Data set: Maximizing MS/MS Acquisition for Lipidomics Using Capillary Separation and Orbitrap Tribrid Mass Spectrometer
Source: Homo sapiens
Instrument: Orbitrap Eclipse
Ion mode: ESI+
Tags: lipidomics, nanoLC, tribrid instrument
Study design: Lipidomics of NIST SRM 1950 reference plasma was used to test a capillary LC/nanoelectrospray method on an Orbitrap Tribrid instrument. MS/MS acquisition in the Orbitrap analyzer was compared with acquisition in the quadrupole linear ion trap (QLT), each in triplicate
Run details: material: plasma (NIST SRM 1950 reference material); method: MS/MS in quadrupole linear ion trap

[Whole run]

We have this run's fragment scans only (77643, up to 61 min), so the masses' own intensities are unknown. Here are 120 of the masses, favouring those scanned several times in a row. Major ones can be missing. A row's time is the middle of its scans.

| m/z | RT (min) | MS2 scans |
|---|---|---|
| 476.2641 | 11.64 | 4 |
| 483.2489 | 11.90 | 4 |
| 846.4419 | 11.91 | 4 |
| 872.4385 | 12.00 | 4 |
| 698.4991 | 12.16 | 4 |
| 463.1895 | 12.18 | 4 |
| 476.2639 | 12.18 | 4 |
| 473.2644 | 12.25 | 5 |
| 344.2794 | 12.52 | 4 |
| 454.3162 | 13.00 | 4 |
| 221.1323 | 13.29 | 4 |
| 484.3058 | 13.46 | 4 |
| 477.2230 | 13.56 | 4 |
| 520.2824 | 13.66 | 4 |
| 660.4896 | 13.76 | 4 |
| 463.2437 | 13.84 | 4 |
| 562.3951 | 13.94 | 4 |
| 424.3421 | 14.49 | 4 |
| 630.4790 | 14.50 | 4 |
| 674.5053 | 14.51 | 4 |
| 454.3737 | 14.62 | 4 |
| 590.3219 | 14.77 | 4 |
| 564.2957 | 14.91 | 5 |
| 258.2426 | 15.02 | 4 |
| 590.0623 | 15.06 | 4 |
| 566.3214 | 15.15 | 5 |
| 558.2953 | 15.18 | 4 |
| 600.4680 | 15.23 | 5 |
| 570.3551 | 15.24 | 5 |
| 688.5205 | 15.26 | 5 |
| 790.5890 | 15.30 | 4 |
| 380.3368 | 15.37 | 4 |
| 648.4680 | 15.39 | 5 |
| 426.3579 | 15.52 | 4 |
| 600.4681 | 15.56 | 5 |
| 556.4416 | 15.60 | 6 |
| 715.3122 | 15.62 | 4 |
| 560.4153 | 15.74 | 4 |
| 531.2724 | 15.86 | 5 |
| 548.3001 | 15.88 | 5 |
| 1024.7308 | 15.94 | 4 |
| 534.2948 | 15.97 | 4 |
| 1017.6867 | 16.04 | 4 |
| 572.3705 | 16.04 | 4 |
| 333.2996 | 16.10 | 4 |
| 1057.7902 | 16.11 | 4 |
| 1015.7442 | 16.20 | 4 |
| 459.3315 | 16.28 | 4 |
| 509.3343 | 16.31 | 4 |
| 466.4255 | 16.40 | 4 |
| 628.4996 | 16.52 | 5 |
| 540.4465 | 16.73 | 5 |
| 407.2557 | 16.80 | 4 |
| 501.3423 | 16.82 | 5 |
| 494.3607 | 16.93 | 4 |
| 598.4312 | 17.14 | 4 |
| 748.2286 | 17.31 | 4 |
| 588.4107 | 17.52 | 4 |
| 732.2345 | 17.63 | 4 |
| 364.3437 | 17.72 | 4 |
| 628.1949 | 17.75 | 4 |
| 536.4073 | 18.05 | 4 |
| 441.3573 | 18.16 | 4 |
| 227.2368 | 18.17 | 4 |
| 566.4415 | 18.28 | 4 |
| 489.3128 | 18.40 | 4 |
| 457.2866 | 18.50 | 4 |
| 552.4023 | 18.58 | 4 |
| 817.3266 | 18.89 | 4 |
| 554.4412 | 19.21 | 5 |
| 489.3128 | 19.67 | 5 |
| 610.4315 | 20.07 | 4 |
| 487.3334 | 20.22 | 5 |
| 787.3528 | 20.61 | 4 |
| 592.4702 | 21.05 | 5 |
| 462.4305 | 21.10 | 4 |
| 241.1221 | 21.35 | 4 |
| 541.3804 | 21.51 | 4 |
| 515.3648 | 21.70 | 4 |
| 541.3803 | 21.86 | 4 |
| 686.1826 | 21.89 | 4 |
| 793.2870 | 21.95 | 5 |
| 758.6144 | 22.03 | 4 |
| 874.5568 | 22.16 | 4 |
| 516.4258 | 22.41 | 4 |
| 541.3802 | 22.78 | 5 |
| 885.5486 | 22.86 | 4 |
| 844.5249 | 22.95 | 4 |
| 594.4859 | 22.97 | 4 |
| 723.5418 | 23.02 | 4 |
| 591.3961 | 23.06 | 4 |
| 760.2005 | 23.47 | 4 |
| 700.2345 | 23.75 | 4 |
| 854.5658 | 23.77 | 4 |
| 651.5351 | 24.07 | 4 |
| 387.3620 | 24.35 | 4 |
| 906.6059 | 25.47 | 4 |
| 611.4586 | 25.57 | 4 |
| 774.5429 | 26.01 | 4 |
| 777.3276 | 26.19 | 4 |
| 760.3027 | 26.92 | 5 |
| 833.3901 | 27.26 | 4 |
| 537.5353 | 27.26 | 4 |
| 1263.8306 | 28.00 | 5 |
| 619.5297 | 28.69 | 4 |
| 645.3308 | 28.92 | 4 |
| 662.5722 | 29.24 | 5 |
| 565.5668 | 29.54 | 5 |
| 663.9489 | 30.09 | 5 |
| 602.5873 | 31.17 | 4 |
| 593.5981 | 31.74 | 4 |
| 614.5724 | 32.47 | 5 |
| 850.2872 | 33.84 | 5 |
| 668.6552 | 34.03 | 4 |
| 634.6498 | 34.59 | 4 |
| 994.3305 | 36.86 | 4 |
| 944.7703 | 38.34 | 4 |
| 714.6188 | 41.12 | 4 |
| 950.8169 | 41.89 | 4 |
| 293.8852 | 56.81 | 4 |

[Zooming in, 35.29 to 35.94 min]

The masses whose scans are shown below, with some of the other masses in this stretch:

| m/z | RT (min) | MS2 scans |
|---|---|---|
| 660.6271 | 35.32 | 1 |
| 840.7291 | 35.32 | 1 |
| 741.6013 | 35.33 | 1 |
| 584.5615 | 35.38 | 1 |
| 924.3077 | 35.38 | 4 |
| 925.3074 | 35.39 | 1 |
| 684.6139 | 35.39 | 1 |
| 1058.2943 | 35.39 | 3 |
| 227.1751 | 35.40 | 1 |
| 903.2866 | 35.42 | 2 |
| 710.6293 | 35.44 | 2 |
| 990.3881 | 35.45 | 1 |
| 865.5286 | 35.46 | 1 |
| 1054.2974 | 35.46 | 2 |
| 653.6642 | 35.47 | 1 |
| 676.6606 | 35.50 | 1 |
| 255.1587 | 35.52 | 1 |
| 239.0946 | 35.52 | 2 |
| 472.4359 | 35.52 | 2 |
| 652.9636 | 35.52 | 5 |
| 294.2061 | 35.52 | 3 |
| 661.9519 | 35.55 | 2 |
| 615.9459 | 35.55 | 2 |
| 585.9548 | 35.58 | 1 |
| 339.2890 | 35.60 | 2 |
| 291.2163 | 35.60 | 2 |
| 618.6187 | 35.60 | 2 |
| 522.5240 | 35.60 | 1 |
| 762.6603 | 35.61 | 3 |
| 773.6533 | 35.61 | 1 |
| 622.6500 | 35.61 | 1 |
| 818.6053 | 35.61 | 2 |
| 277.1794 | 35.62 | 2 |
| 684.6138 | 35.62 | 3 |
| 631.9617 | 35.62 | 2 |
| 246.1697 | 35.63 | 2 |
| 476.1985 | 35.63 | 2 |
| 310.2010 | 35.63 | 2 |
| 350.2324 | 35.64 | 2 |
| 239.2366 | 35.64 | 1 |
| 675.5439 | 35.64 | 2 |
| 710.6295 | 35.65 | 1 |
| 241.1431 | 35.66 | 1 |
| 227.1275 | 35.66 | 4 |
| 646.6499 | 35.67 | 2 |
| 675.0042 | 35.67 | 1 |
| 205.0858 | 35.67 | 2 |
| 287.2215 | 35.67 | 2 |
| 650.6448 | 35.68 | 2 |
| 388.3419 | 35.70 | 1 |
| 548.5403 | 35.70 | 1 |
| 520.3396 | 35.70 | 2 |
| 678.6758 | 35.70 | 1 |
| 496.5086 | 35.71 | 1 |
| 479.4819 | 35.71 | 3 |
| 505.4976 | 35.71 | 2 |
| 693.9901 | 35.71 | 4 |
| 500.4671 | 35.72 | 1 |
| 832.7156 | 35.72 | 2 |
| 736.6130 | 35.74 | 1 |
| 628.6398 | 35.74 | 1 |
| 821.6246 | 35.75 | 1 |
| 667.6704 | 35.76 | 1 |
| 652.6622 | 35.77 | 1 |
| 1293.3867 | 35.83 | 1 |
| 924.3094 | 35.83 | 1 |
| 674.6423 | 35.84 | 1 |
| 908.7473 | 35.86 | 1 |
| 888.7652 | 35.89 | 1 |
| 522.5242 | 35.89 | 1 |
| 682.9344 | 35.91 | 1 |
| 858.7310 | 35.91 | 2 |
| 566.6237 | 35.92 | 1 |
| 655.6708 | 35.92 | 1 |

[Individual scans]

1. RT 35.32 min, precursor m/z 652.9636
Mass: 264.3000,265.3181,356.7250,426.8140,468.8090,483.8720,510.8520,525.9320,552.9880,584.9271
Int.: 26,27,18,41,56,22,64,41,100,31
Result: Reads as inorganic or metal-containing ion.

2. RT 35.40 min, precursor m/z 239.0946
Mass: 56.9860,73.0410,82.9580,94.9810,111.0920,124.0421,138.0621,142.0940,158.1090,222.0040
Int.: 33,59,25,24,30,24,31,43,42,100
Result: No confident formula. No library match.

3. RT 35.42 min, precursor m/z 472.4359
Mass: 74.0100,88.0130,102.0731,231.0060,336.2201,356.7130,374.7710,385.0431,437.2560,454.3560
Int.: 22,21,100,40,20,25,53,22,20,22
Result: Tentative composition C28H58NO4+. Much of the strong signal is not assigned to this ion.

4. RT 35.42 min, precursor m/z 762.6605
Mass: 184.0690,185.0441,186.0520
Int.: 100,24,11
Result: Tentative composition C47H88NO6+. Much of the strong signal is not assigned to this ion.

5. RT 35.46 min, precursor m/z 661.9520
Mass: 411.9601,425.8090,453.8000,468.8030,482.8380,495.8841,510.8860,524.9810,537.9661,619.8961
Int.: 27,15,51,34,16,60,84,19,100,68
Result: Reads as inorganic or metal-containing ion.

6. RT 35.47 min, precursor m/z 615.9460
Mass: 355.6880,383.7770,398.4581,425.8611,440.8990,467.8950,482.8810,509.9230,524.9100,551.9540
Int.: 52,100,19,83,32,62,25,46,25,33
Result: Reads as inorganic or metal-containing ion.

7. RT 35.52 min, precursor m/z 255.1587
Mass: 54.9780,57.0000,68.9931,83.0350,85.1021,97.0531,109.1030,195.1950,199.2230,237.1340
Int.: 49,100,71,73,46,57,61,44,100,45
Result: No confident formula. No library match.

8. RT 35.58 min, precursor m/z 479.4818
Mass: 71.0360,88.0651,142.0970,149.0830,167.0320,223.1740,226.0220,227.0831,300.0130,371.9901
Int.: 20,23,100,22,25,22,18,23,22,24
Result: No confident formula. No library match.

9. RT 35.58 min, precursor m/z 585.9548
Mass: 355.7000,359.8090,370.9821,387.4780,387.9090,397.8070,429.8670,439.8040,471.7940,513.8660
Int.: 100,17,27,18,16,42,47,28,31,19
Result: Reads as inorganic or metal-containing ion.

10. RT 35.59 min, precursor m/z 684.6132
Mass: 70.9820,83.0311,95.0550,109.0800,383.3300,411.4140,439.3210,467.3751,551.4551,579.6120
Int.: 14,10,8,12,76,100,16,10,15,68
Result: Tentative composition C41H82NO6+. A better scan would help confirm this. Much of the strong signal is not assigned to this ion.

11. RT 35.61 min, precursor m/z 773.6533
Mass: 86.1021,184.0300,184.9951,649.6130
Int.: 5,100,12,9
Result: Probably PE-Cer 42:1;O2, C44H89N2O6P, as [M+H]+.
Fragment ions: m/z 184.9951 C2H6N2O6P+

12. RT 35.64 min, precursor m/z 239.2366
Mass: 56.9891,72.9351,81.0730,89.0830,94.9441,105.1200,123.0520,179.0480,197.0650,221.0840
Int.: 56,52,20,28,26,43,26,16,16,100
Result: No confident formula. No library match.

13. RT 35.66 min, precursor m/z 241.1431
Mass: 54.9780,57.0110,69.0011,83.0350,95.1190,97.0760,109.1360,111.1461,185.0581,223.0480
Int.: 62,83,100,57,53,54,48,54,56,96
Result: No confident formula. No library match.

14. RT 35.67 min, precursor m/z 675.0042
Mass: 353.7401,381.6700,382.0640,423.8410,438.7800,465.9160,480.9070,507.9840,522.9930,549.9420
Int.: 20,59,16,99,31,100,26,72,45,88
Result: Reads as inorganic or metal-containing ion.

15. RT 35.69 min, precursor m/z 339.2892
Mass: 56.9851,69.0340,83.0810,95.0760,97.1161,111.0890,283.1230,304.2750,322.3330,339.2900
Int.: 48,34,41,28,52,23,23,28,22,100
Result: No confident formula. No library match.

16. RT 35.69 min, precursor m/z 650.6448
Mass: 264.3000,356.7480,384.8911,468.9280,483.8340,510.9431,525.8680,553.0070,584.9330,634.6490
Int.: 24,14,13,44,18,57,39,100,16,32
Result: Tentative composition C42H84NO3+. Much of the strong signal is not assigned to this ion.

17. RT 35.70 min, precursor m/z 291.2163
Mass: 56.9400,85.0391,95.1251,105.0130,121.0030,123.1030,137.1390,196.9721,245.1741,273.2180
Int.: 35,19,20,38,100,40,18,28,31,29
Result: Losses from the precursor: C2H6O to 245.1741. No confident formula. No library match.

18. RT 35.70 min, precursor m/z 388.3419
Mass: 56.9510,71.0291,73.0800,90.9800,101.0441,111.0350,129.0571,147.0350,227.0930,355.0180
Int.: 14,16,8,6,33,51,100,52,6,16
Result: Tentative composition C22H46NO4+. Much of the strong signal is not assigned to this ion.

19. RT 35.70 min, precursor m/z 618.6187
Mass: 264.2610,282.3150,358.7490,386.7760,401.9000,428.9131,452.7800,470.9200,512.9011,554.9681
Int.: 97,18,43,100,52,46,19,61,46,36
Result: Reads as inorganic or metal-containing ion.

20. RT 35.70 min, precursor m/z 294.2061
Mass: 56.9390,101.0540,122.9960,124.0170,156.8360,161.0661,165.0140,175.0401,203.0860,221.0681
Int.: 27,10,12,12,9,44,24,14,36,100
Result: Tentative composition C17H28NO3+. A better scan would help confirm this. Much of the strong signal is not assigned to this ion.

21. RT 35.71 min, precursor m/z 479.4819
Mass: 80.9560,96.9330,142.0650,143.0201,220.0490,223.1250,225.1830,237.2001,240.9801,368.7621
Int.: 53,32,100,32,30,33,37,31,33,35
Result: No confident formula. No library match.

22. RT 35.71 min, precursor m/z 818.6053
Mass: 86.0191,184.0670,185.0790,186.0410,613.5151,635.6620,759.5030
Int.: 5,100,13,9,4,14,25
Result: Tentative composition C48H85NO7P+. Much of the strong signal is not assigned to this ion.

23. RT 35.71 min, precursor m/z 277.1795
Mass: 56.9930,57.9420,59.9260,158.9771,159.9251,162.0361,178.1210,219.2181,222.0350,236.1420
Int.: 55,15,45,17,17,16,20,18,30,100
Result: No confident formula. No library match.

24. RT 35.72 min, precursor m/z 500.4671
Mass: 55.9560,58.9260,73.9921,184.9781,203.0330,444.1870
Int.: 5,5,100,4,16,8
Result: Tentative composition C30H62NO4+. Much of the strong signal is not assigned to this ion.

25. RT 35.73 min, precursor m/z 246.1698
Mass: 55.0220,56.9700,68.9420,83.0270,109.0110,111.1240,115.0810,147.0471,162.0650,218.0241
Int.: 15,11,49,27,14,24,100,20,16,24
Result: Tentative composition C12H24NO4+. Much of the strong signal is not assigned to this ion.

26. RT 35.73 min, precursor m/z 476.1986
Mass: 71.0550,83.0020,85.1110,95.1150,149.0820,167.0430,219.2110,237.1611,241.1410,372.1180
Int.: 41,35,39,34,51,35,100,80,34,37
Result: No confident formula. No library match.

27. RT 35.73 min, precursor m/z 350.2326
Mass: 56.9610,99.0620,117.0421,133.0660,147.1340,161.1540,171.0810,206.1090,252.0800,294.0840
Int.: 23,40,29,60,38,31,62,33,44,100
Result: Ion C20H32NO4+, likely [M+H]+ of C20H31NO4; structure open.

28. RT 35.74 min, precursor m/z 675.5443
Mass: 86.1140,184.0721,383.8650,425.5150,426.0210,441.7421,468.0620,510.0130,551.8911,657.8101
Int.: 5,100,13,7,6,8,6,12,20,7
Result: Lipid: SM 32:1;O2 (C37H75N2O6P, [M+H]+). Only the total of carbons and double bonds is known.
Fragment ions: m/z 184.0721 C5H15NO4P+

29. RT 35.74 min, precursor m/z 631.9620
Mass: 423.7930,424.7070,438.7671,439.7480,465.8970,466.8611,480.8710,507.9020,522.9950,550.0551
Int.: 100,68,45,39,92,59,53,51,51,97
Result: Reads as inorganic or metal-containing ion.

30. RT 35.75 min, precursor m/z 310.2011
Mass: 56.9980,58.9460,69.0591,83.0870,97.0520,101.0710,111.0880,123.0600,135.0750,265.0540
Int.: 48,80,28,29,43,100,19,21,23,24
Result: Tentative composition C17H28NO4+. Much of the strong signal is not assigned to this ion.

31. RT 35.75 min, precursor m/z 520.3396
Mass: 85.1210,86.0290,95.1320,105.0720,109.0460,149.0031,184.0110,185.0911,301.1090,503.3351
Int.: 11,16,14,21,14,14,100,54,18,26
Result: Tentative composition C26H51NO7P+. A better scan would help confirm this. Much of the strong signal is not assigned to this ion.

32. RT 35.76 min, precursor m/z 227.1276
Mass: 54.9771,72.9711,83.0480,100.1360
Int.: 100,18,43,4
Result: Ion formula C12H19O4+; adduct and structure open. A better scan would help confirm this. Much of the strong signal is not assigned to this ion.

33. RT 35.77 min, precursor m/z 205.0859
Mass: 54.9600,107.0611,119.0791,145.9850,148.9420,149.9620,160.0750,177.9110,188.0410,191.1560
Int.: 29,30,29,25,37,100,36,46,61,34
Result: Tentative composition C12H13O3+. Much of the strong signal is not assigned to this ion.

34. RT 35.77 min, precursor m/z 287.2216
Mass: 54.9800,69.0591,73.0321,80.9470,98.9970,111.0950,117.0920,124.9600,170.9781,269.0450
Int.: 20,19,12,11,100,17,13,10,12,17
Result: Tentative composition C16H31O4+. Much of the strong signal is not assigned to this ion.

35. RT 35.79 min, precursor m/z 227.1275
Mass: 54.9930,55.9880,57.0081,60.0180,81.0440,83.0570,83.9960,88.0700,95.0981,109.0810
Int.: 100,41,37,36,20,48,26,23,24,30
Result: Ion formula C12H19O4+; adduct and structure open. A better scan would help confirm this. Much of the strong signal is not assigned to this ion.

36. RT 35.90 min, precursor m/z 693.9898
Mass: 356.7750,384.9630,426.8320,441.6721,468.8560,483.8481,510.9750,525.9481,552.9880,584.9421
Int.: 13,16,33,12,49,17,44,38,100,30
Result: Reads as inorganic or metal-containing ion.

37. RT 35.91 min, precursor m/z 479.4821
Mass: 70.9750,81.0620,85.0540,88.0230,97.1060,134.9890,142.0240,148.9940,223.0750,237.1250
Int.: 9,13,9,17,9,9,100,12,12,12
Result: No confident formula. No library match.

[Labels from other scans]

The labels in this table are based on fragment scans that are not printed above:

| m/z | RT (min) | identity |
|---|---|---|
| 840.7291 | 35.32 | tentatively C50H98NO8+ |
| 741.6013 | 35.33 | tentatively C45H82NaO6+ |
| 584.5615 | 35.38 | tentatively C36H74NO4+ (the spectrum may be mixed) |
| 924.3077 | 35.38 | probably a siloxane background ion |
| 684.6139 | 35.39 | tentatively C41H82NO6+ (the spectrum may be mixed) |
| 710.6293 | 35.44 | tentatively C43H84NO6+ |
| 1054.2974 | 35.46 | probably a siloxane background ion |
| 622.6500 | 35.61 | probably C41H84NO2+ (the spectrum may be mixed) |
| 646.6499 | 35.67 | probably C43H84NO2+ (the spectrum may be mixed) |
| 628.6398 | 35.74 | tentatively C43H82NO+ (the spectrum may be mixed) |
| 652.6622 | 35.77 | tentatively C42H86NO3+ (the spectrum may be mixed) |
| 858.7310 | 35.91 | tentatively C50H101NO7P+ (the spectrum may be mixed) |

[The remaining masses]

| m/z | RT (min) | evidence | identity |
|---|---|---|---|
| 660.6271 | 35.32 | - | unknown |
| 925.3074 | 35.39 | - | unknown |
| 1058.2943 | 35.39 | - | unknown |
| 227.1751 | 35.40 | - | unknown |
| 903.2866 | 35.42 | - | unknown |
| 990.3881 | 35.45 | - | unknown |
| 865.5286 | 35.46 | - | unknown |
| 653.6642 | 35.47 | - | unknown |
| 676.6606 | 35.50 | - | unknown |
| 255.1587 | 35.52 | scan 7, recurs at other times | unknown (perhaps background, or a peak's tail) |
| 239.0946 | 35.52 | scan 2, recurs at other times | unknown (perhaps background, or a peak's tail) |
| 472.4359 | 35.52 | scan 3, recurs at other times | tentatively C28H58NO4+ (the spectrum may be mixed) (perhaps background, or a peak's tail) |
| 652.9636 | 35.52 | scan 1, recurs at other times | probably an inorganic or metal-containing ion (perhaps background, or a peak's tail) |
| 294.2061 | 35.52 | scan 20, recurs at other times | tentatively C17H28NO3+ (the spectrum may be mixed) (perhaps background, or a peak's tail) |
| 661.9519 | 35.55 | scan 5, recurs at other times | probably an inorganic or metal-containing ion (perhaps background, or a peak's tail) |
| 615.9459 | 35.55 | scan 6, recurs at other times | probably an inorganic or metal-containing ion (perhaps background, or a peak's tail) |
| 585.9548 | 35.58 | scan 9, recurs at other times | probably an inorganic or metal-containing ion (perhaps background, or a peak's tail) |
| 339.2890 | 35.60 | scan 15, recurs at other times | unknown (perhaps background, or a peak's tail) |
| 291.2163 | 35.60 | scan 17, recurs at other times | unknown (perhaps background, or a peak's tail) |
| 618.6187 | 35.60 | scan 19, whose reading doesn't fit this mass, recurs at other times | unknown (perhaps background, or a peak's tail) |
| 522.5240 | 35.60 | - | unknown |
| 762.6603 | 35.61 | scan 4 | tentatively C47H88NO6+ (the spectrum may be mixed) |
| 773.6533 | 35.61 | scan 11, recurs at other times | likely PE-Cer 42:1;O2, C44H89N2O6P [M+H]+ (perhaps background, or a peak's tail) |
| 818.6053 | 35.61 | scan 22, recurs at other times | tentatively C48H85NO7P+ (the spectrum may be mixed) (perhaps background, or a peak's tail) |
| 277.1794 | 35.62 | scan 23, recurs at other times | unknown (perhaps background, or a peak's tail) |
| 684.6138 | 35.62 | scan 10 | tentatively C41H82NO6+ (the spectrum may be mixed) |
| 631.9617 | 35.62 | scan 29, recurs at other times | probably an inorganic or metal-containing ion (perhaps background, or a peak's tail) |
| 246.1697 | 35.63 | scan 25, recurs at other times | tentatively C12H24NO4+ (the spectrum may be mixed) (perhaps background, or a peak's tail) |
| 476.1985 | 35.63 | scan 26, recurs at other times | unknown (perhaps background, or a peak's tail) |
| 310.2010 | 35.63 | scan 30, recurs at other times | tentatively C17H28NO4+ (the spectrum may be mixed) (perhaps background, or a peak's tail) |
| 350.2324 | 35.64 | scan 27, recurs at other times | probably C20H31NO4 [M+H]+ (perhaps background, or a peak's tail) |
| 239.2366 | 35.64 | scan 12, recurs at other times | unknown (perhaps background, or a peak's tail) |
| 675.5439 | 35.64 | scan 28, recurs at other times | SM 32:1;O2, C37H75N2O6P [M+H]+ (perhaps background, or a peak's tail) |
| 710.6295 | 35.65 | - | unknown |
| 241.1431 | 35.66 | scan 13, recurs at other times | unknown (perhaps background, or a peak's tail) |
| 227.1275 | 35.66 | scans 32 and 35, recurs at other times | probably C12H19O4+ (the spectrum may be mixed) (perhaps background, or a peak's tail) |
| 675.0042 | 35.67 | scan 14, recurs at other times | probably an inorganic or metal-containing ion (perhaps background, or a peak's tail) |
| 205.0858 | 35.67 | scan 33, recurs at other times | tentatively C12H13O3+ (the spectrum may be mixed) (perhaps background, or a peak's tail) |
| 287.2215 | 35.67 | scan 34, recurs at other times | tentatively C16H31O4+ (the spectrum may be mixed) (perhaps background, or a peak's tail) |
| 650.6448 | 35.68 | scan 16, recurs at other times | tentatively C42H84NO3+ (the spectrum may be mixed) (perhaps background, or a peak's tail) |
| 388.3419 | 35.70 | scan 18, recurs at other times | tentatively C22H46NO4+ (the spectrum may be mixed) (perhaps background, or a peak's tail) |
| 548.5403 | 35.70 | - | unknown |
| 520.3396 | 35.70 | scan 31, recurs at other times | tentatively C26H51NO7P+ (the spectrum may be mixed) (perhaps background, or a peak's tail) |
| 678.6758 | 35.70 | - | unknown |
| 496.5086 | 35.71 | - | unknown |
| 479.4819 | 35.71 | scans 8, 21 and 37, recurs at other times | unknown (perhaps background, or a peak's tail) |
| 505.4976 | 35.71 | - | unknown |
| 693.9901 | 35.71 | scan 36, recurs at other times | probably an inorganic or metal-containing ion (perhaps background, or a peak's tail) |
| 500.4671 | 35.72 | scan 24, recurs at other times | tentatively C30H62NO4+ (the spectrum may be mixed) (perhaps background, or a peak's tail) |
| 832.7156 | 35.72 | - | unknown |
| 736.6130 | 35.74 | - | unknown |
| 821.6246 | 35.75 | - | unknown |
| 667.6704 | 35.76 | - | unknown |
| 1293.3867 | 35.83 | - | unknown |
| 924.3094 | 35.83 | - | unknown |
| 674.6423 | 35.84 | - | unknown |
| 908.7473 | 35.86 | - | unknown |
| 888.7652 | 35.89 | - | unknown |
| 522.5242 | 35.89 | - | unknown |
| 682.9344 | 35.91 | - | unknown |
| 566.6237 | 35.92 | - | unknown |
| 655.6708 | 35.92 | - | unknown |